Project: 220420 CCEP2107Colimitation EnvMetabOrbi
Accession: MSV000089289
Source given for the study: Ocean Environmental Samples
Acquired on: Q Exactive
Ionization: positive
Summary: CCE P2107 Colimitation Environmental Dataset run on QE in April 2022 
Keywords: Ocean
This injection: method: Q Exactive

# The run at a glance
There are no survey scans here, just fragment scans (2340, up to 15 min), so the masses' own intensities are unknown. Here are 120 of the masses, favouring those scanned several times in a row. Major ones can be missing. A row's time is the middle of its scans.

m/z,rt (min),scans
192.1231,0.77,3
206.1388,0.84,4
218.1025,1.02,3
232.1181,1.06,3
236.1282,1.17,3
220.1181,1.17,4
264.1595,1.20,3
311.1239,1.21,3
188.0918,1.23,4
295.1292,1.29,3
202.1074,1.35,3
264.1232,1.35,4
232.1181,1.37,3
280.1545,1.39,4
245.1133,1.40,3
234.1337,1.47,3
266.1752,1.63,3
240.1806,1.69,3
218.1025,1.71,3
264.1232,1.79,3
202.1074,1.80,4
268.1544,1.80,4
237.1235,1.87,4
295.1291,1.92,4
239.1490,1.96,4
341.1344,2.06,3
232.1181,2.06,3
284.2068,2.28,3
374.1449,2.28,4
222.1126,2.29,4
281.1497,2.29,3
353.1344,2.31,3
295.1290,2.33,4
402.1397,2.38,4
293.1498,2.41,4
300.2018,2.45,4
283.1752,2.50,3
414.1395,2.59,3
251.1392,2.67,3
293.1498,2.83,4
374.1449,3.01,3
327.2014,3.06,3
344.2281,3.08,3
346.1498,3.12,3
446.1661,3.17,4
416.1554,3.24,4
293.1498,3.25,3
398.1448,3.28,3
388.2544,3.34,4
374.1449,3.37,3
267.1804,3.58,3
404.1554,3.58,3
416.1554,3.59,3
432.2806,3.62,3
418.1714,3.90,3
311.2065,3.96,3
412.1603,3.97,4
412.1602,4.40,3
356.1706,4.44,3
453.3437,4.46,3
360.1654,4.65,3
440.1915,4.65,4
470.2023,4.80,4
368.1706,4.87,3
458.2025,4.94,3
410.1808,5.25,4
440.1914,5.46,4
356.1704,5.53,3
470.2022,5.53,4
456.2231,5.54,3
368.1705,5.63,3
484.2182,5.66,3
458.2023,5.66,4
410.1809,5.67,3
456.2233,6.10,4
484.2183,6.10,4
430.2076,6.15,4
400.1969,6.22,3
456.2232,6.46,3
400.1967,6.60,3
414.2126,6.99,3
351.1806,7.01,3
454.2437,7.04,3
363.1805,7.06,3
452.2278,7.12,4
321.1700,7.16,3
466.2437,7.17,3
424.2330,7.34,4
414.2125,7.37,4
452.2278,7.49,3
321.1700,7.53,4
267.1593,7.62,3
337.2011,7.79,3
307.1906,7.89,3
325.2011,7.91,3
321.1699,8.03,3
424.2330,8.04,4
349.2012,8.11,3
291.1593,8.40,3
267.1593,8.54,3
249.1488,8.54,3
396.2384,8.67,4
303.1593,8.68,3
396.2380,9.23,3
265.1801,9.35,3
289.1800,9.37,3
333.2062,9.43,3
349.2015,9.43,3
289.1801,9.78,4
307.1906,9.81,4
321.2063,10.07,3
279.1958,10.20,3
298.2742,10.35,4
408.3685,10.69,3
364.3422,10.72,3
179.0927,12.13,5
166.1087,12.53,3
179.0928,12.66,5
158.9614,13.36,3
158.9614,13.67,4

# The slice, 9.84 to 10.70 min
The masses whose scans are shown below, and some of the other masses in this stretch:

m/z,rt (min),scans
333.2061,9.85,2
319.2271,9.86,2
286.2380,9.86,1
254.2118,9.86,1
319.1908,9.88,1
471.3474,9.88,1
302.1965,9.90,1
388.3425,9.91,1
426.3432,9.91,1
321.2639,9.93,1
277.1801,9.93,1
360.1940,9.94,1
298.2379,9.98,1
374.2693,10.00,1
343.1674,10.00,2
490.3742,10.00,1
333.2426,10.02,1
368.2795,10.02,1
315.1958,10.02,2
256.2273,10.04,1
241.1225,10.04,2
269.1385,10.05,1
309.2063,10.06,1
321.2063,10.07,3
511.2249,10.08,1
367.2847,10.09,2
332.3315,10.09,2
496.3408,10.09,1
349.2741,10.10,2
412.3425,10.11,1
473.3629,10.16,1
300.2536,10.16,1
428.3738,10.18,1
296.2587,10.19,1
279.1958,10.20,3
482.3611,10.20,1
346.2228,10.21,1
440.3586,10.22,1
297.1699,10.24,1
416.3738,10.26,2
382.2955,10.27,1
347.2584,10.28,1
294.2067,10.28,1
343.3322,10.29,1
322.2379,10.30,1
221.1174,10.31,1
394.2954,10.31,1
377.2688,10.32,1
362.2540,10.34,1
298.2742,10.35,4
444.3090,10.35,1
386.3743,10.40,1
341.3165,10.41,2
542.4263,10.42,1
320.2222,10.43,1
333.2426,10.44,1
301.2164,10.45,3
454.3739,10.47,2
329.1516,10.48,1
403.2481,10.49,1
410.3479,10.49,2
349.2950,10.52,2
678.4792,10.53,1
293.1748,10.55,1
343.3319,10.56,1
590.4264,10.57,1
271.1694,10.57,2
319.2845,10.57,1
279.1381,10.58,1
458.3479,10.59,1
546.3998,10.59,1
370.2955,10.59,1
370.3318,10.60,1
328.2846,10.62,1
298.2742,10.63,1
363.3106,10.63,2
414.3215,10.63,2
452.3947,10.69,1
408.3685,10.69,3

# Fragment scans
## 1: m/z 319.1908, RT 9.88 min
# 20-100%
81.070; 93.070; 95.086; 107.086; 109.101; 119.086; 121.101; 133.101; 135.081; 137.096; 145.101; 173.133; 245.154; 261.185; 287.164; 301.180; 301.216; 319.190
The ion is C19H27O4+. Confidence 1.00.
Fragment ions: 319.190: C19H27O4+ precursor; 301.180: C19H25O3+ loss of H2O; 287.164: C18H23O3+ loss of CH4O; 261.185: C17H25O2+ loss of C2H2O2; 245.154: C16H21O2+ loss of C3H6O2; 173.133: C13H17+; 137.096: C9H13O+; 135.081: C9H11O+; 121.101: C9H13+; 119.086: C9H11+; 109.101: C8H13+; 107.086: C8H11+; 95.086: C7H11+; 93.070: C7H9+; 81.070: C6H9+

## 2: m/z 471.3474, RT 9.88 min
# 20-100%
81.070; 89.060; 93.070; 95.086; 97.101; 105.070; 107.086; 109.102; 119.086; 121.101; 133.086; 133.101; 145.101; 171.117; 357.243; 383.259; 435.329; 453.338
C30H47O4+; most likely C30H46O4 as [M+H]+. No structure assigned. Confidence 0.80.
Fragment ions: 383.259: C25H35O3+ loss of C5H12O; 357.243: C23H33O3+; 171.117: C13H15+; 121.101: C9H13+; 119.086: C9H11+; 109.102: C8H13+; 107.086: C8H11+; 105.070: C8H9+; 97.101: C7H13+; 95.086: C7H11+; 93.070: C7H9+; 81.070: C6H9+

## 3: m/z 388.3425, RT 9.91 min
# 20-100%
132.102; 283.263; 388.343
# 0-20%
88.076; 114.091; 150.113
The ion is C22H46NO4+. Confidence 1.00.
Fragment ions: 388.343: C22H46NO4+ precursor; 283.263: C18H35O2+; 132.102: C6H14NO2+; 114.091: C6H12NO+; 88.076: C4H10NO+

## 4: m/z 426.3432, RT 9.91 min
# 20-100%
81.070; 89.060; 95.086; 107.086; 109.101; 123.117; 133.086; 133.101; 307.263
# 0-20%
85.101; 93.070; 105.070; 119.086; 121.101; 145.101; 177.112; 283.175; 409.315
C21H48NO7+; most likely C21H44O7 as [M+NH4]+. No structure assigned. Confidence 0.91. Likely class: Organooxygen compounds.
Fragment ions: 409.315: C21H45O7+ loss of NH3; 307.263: C20H35O2+; 283.175: C12H27O7+; 177.112: C8H17O4+; 123.117: C9H15+; 121.101: C9H13+; 119.086: C9H11+; 109.101: C8H13+; 107.086: C8H11+; 105.070: C8H9+; 95.086: C7H11+; 93.070: C7H9+; 89.060: C4H9O2+; 85.101: C6H13+; 81.070: C6H9+
Ranked candidates for C21H44O7 [M+NH4]+: CCCCCCCCCOCCOCCOCCOCCOCCOCCO, p=49%; not listed, p=51%

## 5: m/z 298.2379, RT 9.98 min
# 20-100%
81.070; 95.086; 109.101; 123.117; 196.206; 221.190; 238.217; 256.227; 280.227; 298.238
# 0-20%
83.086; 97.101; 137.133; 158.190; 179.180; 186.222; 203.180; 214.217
The ion is C17H32NO3+. Confidence 1.00.
Fragment ions: 298.238: C17H32NO3+ precursor; 280.227: C17H30NO2+ loss of H2O; 256.227: C15H30NO2+ loss of C2H2O; 238.217: C15H28NO+ loss of C2H4O2; 221.190: C15H25O+ loss of C2H7NO2; 214.217: C13H28NO+ loss of C4H4O2; 203.180: C15H23+; 196.206: C13H26N+; 186.222: C12H28N+; 179.180: C13H23+; 158.190: C10H24N+; 137.133: C10H17+; 123.117: C9H15+; 109.101: C8H13+; 97.101: C7H13+; 95.086: C7H11+; 83.086: C6H11+; 81.070: C6H9+

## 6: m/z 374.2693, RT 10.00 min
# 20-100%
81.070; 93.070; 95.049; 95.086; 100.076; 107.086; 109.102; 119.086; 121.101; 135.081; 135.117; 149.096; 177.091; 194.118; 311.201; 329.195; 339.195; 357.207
The ion is C23H36NO3+. Confidence 0.99.
Fragment ions: 311.201: C21H27O2+; 194.118: C11H16NO2+; 177.091: C11H13O2+; 149.096: C10H13O+; 135.117: C10H15+; 135.081: C9H11O+; 121.101: C9H13+; 119.086: C9H11+; 109.102: C8H13+; 107.086: C8H11+; 100.076: C5H10NO+; 95.086: C7H11+; 95.049: C6H7O+; 93.070: C7H9+; 81.070: C6H9+

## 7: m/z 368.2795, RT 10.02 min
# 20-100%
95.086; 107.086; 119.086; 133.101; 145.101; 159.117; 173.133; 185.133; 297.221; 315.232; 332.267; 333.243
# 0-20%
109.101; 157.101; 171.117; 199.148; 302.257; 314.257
C21H38NO4+; most likely C21H34O4 as [M+NH4]+. No structure assigned. Confidence 0.96.
Fragment ions: 333.243: C21H33O3+ loss of H2O + NH3; 315.232: C21H31O2+ loss of 2 H2O + NH3; 297.221: C21H29O+; 199.148: C15H19+; 185.133: C14H17+; 173.133: C13H17+; 171.117: C13H15+; 159.117: C12H15+; 157.101: C12H13+; 119.086: C9H11+; 109.101: C8H13+; 107.086: C8H11+; 95.086: C7H11+

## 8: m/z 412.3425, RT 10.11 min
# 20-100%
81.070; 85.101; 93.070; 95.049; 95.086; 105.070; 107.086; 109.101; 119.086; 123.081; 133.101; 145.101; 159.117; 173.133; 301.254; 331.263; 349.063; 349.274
C24H46NO4+; most likely C24H42O4 as [M+NH4]+. No structure assigned. Confidence 0.84.
Fragment ions: 349.274: C22H37O3+; 331.263: C22H35O2+; 301.254: C21H33O+; 173.133: C13H17+; 159.117: C12H15+; 123.081: C8H11O+; 119.086: C9H11+; 109.101: C8H13+; 107.086: C8H11+; 105.070: C8H9+; 95.086: C7H11+; 95.049: C6H7O+; 93.070: C7H9+; 85.101: C6H13+; 81.070: C6H9+

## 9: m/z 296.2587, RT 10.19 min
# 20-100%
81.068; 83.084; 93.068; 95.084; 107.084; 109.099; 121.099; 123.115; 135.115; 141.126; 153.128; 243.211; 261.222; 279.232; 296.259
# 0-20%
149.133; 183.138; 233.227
The ion is C18H34NO2+. A better scan would help confirm this.

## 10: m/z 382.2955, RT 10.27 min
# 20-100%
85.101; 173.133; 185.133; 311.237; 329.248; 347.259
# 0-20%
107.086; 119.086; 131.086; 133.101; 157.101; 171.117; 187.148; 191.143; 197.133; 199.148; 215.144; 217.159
C22H40NO4+; most likely C22H36O4 as [M+NH4]+. No structure assigned. Confidence 0.98.
Fragment ions: 347.259: C22H35O3+ loss of H2O + NH3; 329.248: C22H33O2+ loss of 2 H2O + NH3; 311.237: C22H31O+; 199.148: C15H19+; 197.133: C15H17+; 191.143: C13H19O+; 187.148: C14H19+; 185.133: C14H17+; 173.133: C13H17+; 171.117: C13H15+; 157.101: C12H13+; 131.086: C10H11+; 119.086: C9H11+; 107.086: C8H11+; 85.101: C6H13+

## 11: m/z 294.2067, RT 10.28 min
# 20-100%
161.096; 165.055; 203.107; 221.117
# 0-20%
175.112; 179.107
The ion is C17H28NO3+. Confidence 1.00. Likely class: Benzene and substituted derivatives.
Fragment ions: 221.117: C13H17O3+ loss of C4H11N; 179.107: C11H15O2+; 175.112: C12H15O+; 165.055: C9H9O3+; 161.096: C11H13O+

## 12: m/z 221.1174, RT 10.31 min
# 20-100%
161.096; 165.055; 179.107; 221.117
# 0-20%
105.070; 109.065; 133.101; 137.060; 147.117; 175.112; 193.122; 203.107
The ion is C13H17O3+. Confidence 1.00.
Fragment ions: 221.117: C13H17O3+ precursor; 203.107: C13H15O2+ loss of H2O; 193.122: C12H17O2+ loss of CO; 179.107: C11H15O2+ loss of C2H2O; 175.112: C12H15O+ loss of CH2O2; 165.055: C9H9O3+ loss of C4H8; 161.096: C11H13O+ loss of C2H4O2; 137.060: C8H9O2+ loss of C5H8O; 105.070: C8H9+

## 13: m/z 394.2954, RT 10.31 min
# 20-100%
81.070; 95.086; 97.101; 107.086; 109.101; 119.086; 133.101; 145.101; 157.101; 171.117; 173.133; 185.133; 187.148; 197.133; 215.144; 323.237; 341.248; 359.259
C23H40NO4+; most likely C23H36O4 as [M+NH4]+. No structure assigned. Confidence 0.97.
Fragment ions: 359.259: C23H35O3+ loss of H2O + NH3; 341.248: C23H33O2+ loss of 2 H2O + NH3; 323.237: C23H31O+; 215.144: C15H19O+; 197.133: C15H17+; 187.148: C14H19+; 185.133: C14H17+; 173.133: C13H17+; 171.117: C13H15+; 157.101: C12H13+; 119.086: C9H11+; 109.101: C8H13+; 107.086: C8H11+; 97.101: C7H13+; 95.086: C7H11+; 81.070: C6H9+

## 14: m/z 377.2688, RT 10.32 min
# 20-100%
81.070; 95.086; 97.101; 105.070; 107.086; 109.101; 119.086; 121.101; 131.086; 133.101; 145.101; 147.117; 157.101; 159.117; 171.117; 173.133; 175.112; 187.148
Appears at about the same time as scan 13, and together they fit one molecule, C23H36O4, as [M+NH4]+ there and [M+H]+ here. The ion is then C23H37O4+.
Fragment ions: 187.148: C14H19+; 175.112: C12H15O+; 173.133: C13H17+; 171.117: C13H15+; 159.117: C12H15+; 157.101: C12H13+; 147.117: C11H15+; 131.086: C10H11+; 121.101: C9H13+; 119.086: C9H11+; 109.101: C8H13+; 107.086: C8H11+; 105.070: C8H9+; 97.101: C7H13+; 95.086: C7H11+; 81.070: C6H9+

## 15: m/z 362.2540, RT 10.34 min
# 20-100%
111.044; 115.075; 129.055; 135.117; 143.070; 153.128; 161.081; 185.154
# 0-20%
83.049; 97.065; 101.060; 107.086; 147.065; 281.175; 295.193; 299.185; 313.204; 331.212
C18H36NO6+; most likely C18H32O6 as [M+NH4]+. No structure assigned. Confidence 1.00.
Fragment ions: 331.212: C17H31O6+ loss of CH5N; 299.185: C16H27O5+; 281.175: C16H25O4+; 185.154: C11H21O2+; 161.081: C7H13O4+; 153.128: C10H17O+; 147.065: C6H11O4+; 143.070: C7H11O3+; 135.117: C10H15+; 129.055: C6H9O3+; 115.075: C6H11O2+; 111.044: C6H7O2+; 107.086: C8H11+; 101.060: C5H9O2+; 97.065: C6H9O+; 83.049: C5H7O+

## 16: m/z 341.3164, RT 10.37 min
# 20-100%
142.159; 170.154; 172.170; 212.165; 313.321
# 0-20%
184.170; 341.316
The ion is C20H41N2O2+. Confidence 1.00.
Fragment ions: 341.316: C20H41N2O2+ precursor; 313.321: C19H41N2O+ loss of CO; 212.165: C12H22NO2+; 184.170: C11H22NO+; 172.170: C10H22NO+; 170.154: C10H20NO+; 142.159: C9H20N+

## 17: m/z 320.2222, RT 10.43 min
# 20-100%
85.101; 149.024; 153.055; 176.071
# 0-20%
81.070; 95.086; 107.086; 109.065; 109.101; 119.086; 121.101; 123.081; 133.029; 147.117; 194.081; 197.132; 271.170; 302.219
The ion is C19H30NO3+. Confidence 1.00. Likely class: Benzene and substituted derivatives.
Fragment ions: 271.170: C18H23O2+; 194.081: C10H12NO3+; 176.071: C10H10NO2+; 153.055: C8H9O3+; 149.024: C8H5O3+; 133.029: C8H5O2+; 123.081: C8H11O+; 121.101: C9H13+; 119.086: C9H11+; 109.101: C8H13+; 109.065: C7H9O+; 107.086: C8H11+; 95.086: C7H11+; 85.101: C6H13+

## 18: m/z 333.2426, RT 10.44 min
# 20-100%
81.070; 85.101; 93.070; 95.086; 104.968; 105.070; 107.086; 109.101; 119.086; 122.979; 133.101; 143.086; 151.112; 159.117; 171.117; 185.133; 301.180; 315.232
The ion is C21H33O3+. Confidence 1.00.
Fragment ions: 315.232: C21H31O2+ loss of H2O; 185.133: C14H17+; 171.117: C13H15+; 159.117: C12H15+; 151.112: C10H15O+; 143.086: C11H11+; 119.086: C9H11+; 109.101: C8H13+; 107.086: C8H11+; 105.070: C8H9+; 95.086: C7H11+; 93.070: C7H9+; 85.101: C6H13+; 81.070: C6H9+

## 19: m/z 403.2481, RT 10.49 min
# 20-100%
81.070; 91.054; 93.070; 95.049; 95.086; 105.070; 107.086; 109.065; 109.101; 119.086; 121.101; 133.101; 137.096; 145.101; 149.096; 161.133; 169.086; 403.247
The ion is C24H35O5+. Confidence 1.00.
Fragment ions: 403.247: C24H35O5+ precursor; 169.086: C9H13O3+; 161.133: C12H17+; 149.096: C10H13O+; 137.096: C9H13O+; 121.101: C9H13+; 119.086: C9H11+; 109.101: C8H13+; 109.065: C7H9O+; 107.086: C8H11+; 105.070: C8H9+; 95.086: C7H11+; 95.049: C6H7O+; 93.070: C7H9+; 91.054: C7H7+; 81.070: C6H9+

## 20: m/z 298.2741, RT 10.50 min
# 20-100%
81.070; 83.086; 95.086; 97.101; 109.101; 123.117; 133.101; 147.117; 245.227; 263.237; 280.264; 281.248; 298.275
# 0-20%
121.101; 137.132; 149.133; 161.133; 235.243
The ion is C18H36NO2+. Confidence 1.00.
Fragment ions: 298.275: C18H36NO2+ precursor; 281.248: C18H33O2+ loss of NH3; 280.264: C18H34NO+ loss of H2O; 263.237: C18H31O+ loss of H2O + NH3; 245.227: C18H29+ loss of 2 H2O + NH3; 235.243: C17H31+ loss of CH5NO2; 161.133: C12H17+; 149.133: C11H17+; 147.117: C11H15+; 137.132: C10H17+; 123.117: C9H15+; 121.101: C9H13+; 109.101: C8H13+; 97.101: C7H13+; 95.086: C7H11+; 83.086: C6H11+; 81.070: C6H9+

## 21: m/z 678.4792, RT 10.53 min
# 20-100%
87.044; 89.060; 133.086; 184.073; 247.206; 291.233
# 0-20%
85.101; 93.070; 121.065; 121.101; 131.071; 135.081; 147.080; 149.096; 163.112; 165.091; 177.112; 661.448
Tentatively CCCCCCCCCc1ccc(OCCOCCOCCOCCOCCOCCOCCOCCOCCOCCO)cc1 or a related isomer (C35H64O11, [M+NH4]+). Confidence 0.52.
Fragment ions: 247.206: C17H27O+; 177.112: C8H17O4+; 165.091: C10H13O2+; 163.112: C11H15O+; 149.096: C10H13O+; 147.080: C10H11O+; 135.081: C9H11O+; 131.071: C6H11O3+; 121.101: C9H13+; 121.065: C8H9O+; 93.070: C7H9+; 89.060: C4H9O2+; 87.044: C4H7O2+; 85.101: C6H13+
Ranked candidates for C35H64O11 [M+NH4]+: CCCCCCCCCc1ccc(OCCOCCOCCOCCOCCOCCOCCOCCOCCOCCO)cc1, p=17%; CCCCCCC(C)(C)c1ccc(OCCOCCOCCOCCOCCOCCOCCOCCOCCOCCO)cc1, p=14%; CC(C)CC(C)CC(C)c1ccc(OCCOCCOCCOCCOCCOCCOCCOCCOCCOCCO)cc1, p=6%; not listed, p=63%

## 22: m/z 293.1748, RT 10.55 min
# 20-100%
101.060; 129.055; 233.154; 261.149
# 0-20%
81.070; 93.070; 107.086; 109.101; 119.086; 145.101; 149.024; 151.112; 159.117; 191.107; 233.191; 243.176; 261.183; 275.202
C17H25O4+; most likely C17H24O4 as [M+H]+. No structure assigned. Confidence 0.98.
Fragment ions: 261.149: C16H21O3+ loss of CH4O; 233.154: C15H21O2+ loss of C2H4O2; 191.107: C12H15O2+; 151.112: C10H15O+; 129.055: C6H9O3+; 109.101: C8H13+; 107.086: C8H11+; 101.060: C5H9O2+
Ranked candidates for C17H24O4 [M+H]+: COC(=O)CCCC(=O)c1cc(C(C)C)c(OC)cc1C, p=11%; methyl 5-(4-ethoxy-2,3,6-trimethylphenyl)-5-oxopentanoate, CCOc1cc(C)c(C(=O)CCCC(=O)OC)c(C)c1C, p=6%; not listed, p=83%

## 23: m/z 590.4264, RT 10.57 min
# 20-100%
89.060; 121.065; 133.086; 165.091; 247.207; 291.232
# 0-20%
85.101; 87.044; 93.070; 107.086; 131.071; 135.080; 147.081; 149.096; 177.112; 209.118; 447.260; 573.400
Tentatively CCCCCCCCCc1ccc(OCCOCCOCCOCCOCCOCCOCCOCCO)cc1 or a related isomer (C31H56O9, [M+NH4]+). Confidence 0.52.
Fragment ions: 573.400: C31H57O9+ loss of NH3; 447.260: C22H39O9+; 291.232: C19H31O2+; 247.207: C17H27O+; 209.118: C12H17O3+; 165.091: C10H13O2+; 149.096: C10H13O+; 147.081: C10H11O+; 135.080: C9H11O+; 131.071: C6H11O3+; 121.065: C8H9O+; 107.086: C8H11+; 93.070: C7H9+; 87.044: C4H7O2+; 85.101: C6H13+
Ranked candidates for C31H56O9 [M+NH4]+: CCCCCCCCCc1ccc(OCCOCCOCCOCCOCCOCCOCCOCCO)cc1, p=30%; CCCCCCC(C)(C)c1ccc(OCCOCCOCCOCCOCCOCCOCCOCCO)cc1, p=20%; not listed, p=50%

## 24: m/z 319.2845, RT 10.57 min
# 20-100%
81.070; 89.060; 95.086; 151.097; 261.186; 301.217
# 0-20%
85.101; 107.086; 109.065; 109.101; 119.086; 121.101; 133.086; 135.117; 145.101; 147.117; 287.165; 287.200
Ion formula probably C18H39O4+. Confidence 0.57.
Fragment ions: 151.097: C6H15O4+; 147.117: C11H15+; 135.117: C10H15+; 121.101: C9H13+; 119.086: C9H11+; 109.101: C8H13+; 109.065: C7H9O+; 107.086: C8H11+; 95.086: C7H11+; 85.101: C6H13+; 81.070: C6H9+

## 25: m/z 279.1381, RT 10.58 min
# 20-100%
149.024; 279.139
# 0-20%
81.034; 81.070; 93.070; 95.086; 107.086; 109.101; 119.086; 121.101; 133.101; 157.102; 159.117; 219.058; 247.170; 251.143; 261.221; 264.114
Ion formula probably C19H19O2+.

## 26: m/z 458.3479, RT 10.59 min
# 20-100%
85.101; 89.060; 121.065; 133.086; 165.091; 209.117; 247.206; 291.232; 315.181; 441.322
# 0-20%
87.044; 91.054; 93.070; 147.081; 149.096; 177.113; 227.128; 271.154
C25H48NO6+; most likely C25H44O6 as [M+NH4]+. No structure assigned. Confidence 1.00. Likely class: Benzene and substituted derivatives.
Fragment ions: 441.322: C25H45O6+ loss of NH3; 315.181: C16H27O6+; 271.154: C14H23O5+; 247.206: C17H27O+; 227.128: C12H19O4+; 209.117: C12H17O3+; 165.091: C10H13O2+; 147.081: C10H11O+; 121.065: C8H9O+; 93.070: C7H9+; 91.054: C7H7+; 87.044: C4H7O2+; 85.101: C6H13+
Ranked candidates for C25H44O6 [M+NH4]+: CCCCCCC(C)(C)c1ccc(OCCOCCOCCOCCOCCO)cc1, p=28%; CCCCCCCCCc1ccc(OCCOCCOCCOCCOCCO)cc1, p=14%; not listed, p=58%

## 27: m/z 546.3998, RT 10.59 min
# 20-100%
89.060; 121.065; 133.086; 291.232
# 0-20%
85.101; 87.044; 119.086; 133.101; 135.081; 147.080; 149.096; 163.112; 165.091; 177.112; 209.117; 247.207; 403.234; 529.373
Tentatively CCCCCCCCCc1ccc(OCCOCCOCCOCCOCCOCCOCCO)cc1 or a related isomer (C29H52O8, [M+NH4]+). Confidence 0.52.
Fragment ions: 529.373: C29H53O8+ loss of NH3; 403.234: C20H35O8+; 291.232: C19H31O2+; 247.207: C17H27O+; 209.117: C12H17O3+; 165.091: C10H13O2+; 163.112: C11H15O+; 149.096: C10H13O+; 147.080: C10H11O+; 135.081: C9H11O+; 121.065: C8H9O+; 119.086: C9H11+; 87.044: C4H7O2+; 85.101: C6H13+
Ranked candidates for C29H52O8 [M+NH4]+: CCCCCCCCCc1ccc(OCCOCCOCCOCCOCCOCCOCCO)cc1, p=23%; CCCCCCC(C)(C)c1ccc(OCCOCCOCCOCCOCCOCCOCCO)cc1, p=11%; CCCCCCCCCc1ccccc1OCCOCCOCCOCCOCCOCCOCCO, p=5%; CCC(C)CCC(CC)c1ccc(OCCOCCOCCOCCOCCOCCOCCO)cc1, p=4%; not listed, p=57%

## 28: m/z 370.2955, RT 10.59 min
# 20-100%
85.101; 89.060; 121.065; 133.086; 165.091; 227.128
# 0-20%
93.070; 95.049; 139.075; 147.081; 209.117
C21H40NO4+; most likely C21H36O4 as [M+NH4]+. No structure assigned. Confidence 0.99. Likely class: Phenol ethers.
Fragment ions: 227.128: C12H19O4+; 165.091: C10H13O2+; 147.081: C10H11O+; 139.075: C8H11O2+; 121.065: C8H9O+; 95.049: C6H7O+; 93.070: C7H9+; 85.101: C6H13+
Ranked candidates for C21H36O4 [M+NH4]+: CCCCCCC(C)(C)c1ccc(OCCOCCOCCO)cc1, p=29%; not listed, p=71%

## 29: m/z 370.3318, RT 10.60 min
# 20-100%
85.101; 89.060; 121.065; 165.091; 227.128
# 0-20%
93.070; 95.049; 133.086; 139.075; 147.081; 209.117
Ion formula probably C22H44NO3+. Confidence 0.69.
Fragment ions: 165.091: C10H13O2+; 147.081: C10H11O+; 139.075: C8H11O2+; 121.065: C8H9O+; 93.070: C7H9+; 85.101: C6H13+

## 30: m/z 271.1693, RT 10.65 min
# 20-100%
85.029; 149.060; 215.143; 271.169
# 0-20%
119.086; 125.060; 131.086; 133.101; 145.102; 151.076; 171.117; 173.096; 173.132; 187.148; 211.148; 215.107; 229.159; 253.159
The ion is C18H23O2+. Confidence 1.00.
Fragment ions: 271.169: C18H23O2+ precursor; 253.159: C18H21O+ loss of H2O; 229.159: C16H21O+ loss of C2H2O; 215.143: C15H19O+ loss of C3H4O; 215.107: C14H15O2+ loss of C4H8; 211.148: C16H19+ loss of C2H4O2; 187.148: C14H19+ loss of C4H4O2; 173.132: C13H17+ loss of C5H6O2; 173.096: C12H13O+ loss of C6H10O; 171.117: C13H15+; 151.076: C9H11O2+; 149.060: C9H9O2+; 131.086: C10H11+; 125.060: C7H9O2+; 119.086: C9H11+; 85.029: C4H5O2+

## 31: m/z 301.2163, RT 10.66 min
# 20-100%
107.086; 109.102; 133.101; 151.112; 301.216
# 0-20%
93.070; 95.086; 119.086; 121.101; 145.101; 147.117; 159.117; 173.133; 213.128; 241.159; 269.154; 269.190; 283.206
The ion is C20H29O2+. Confidence 1.00.
Fragment ions: 301.216: C20H29O2+ precursor; 283.206: C20H27O+ loss of H2O; 269.190: C19H25O+ loss of CH4O; 241.159: C17H21O+ loss of C3H8O; 213.128: C15H17O+ loss of C5H12O; 173.133: C13H17+; 159.117: C12H15+; 151.112: C10H15O+; 147.117: C11H15+; 121.101: C9H13+; 119.086: C9H11+; 109.102: C8H13+; 107.086: C8H11+; 95.086: C7H11+; 93.070: C7H9+

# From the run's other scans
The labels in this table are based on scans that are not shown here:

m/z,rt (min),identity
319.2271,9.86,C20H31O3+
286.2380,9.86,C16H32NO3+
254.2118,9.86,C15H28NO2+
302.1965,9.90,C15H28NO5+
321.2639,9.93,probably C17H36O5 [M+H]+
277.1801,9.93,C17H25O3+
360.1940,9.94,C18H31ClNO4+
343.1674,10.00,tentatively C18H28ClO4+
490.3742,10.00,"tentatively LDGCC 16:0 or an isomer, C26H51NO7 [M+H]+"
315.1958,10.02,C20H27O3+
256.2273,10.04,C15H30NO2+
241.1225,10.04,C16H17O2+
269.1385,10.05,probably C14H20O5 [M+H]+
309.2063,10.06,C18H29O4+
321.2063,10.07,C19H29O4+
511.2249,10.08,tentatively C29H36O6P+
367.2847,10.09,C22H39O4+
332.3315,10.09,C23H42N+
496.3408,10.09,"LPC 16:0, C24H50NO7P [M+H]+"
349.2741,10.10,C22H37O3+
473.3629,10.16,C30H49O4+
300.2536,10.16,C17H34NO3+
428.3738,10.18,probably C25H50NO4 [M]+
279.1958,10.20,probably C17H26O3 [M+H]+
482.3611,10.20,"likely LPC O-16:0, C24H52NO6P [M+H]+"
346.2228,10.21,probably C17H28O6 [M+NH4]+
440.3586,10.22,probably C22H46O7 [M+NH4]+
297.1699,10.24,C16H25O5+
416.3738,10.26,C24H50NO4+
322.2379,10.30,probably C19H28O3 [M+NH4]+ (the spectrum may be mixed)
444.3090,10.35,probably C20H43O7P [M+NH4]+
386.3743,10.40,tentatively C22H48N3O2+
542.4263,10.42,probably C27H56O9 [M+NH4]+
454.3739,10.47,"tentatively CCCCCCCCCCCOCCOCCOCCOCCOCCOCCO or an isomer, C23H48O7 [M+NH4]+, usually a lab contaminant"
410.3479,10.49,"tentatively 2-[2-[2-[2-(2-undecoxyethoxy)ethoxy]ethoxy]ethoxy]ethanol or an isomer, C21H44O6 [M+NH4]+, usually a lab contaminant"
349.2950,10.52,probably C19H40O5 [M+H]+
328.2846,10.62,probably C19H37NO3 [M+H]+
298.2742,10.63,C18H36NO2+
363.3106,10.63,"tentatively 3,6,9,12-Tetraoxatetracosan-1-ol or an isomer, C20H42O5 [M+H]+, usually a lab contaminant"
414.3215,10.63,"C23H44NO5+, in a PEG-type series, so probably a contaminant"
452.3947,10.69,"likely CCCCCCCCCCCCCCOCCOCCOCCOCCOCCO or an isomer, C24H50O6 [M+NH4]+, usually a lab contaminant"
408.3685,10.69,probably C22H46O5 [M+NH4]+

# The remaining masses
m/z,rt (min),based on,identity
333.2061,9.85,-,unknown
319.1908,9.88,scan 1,C19H27O4+
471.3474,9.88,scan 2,probably C30H46O4 [M+H]+
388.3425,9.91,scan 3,C22H46NO4+
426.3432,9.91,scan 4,probably C21H44O7 [M+NH4]+
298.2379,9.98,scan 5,C17H32NO3+
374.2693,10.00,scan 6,C23H36NO3+
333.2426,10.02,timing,probably [M+H-H2O]+ of the molecule that gives 368.2795 (C21H34O4)
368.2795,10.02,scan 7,probably C21H34O4 [M+NH4]+
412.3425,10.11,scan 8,probably C24H42O4 [M+NH4]+
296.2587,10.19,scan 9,probably C18H34NO2+
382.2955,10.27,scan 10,probably C22H36O4 [M+NH4]+
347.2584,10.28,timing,probably [M+H-H2O]+ of the molecule that gives 382.2955 (C22H36O4)
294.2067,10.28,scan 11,C17H28NO3+
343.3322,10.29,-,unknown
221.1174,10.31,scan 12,C13H17O3+
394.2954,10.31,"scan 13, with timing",probably [M+NH4]+ of the molecule that gives 377.2688 (C23H36O4)
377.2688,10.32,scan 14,probably C23H36O4 [M+H]+
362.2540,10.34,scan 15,probably C18H32O6 [M+NH4]+
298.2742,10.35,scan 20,C18H36NO2+
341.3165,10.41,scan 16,C20H41N2O2+
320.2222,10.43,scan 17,C19H30NO3+
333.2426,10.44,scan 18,C21H33O3+
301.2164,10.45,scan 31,C20H29O2+
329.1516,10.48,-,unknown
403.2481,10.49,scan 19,C24H35O5+
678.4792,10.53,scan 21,"tentatively CCCCCCCCCc1ccc(OCCOCCOCCOCCOCCOCCOCCOCCOCCOCCO)cc1 or an isomer, C35H64O11 [M+NH4]+, usually a lab contaminant"
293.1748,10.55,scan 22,probably C17H24O4 [M+H]+
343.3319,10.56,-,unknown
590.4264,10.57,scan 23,"tentatively CCCCCCCCCc1ccc(OCCOCCOCCOCCOCCOCCOCCOCCO)cc1 or an isomer, C31H56O9 [M+NH4]+, usually a lab contaminant"
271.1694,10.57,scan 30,C18H23O2+
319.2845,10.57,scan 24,tentatively C18H39O4+
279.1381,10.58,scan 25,tentatively C19H19O2+
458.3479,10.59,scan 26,"probably C25H44O6 [M+NH4]+, in a PEG-type series, so probably a contaminant"
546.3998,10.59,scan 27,"tentatively CCCCCCCCCc1ccc(OCCOCCOCCOCCOCCOCCOCCO)cc1 or an isomer, C29H52O8 [M+NH4]+, usually a lab contaminant"
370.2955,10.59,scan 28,"probably C21H36O4 [M+NH4]+, in a PEG-type series, so probably a contaminant"
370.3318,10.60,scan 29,tentatively C22H44NO3+

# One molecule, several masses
- At 10.02 min, 2 masses probably come from one molecule, C21H34O4: 368.2795 [M+NH4]+ and 333.2426 [M+H-H2O]+.
- At 10.27 min, 2 masses probably come from one molecule, C22H36O4: 382.2955 [M+NH4]+ and 347.2584 [M+H-H2O]+.
- At 10.32 min, 2 masses probably come from one molecule, C23H36O4: 377.2688 [M+H]+ and 394.2954 [M+NH4]+.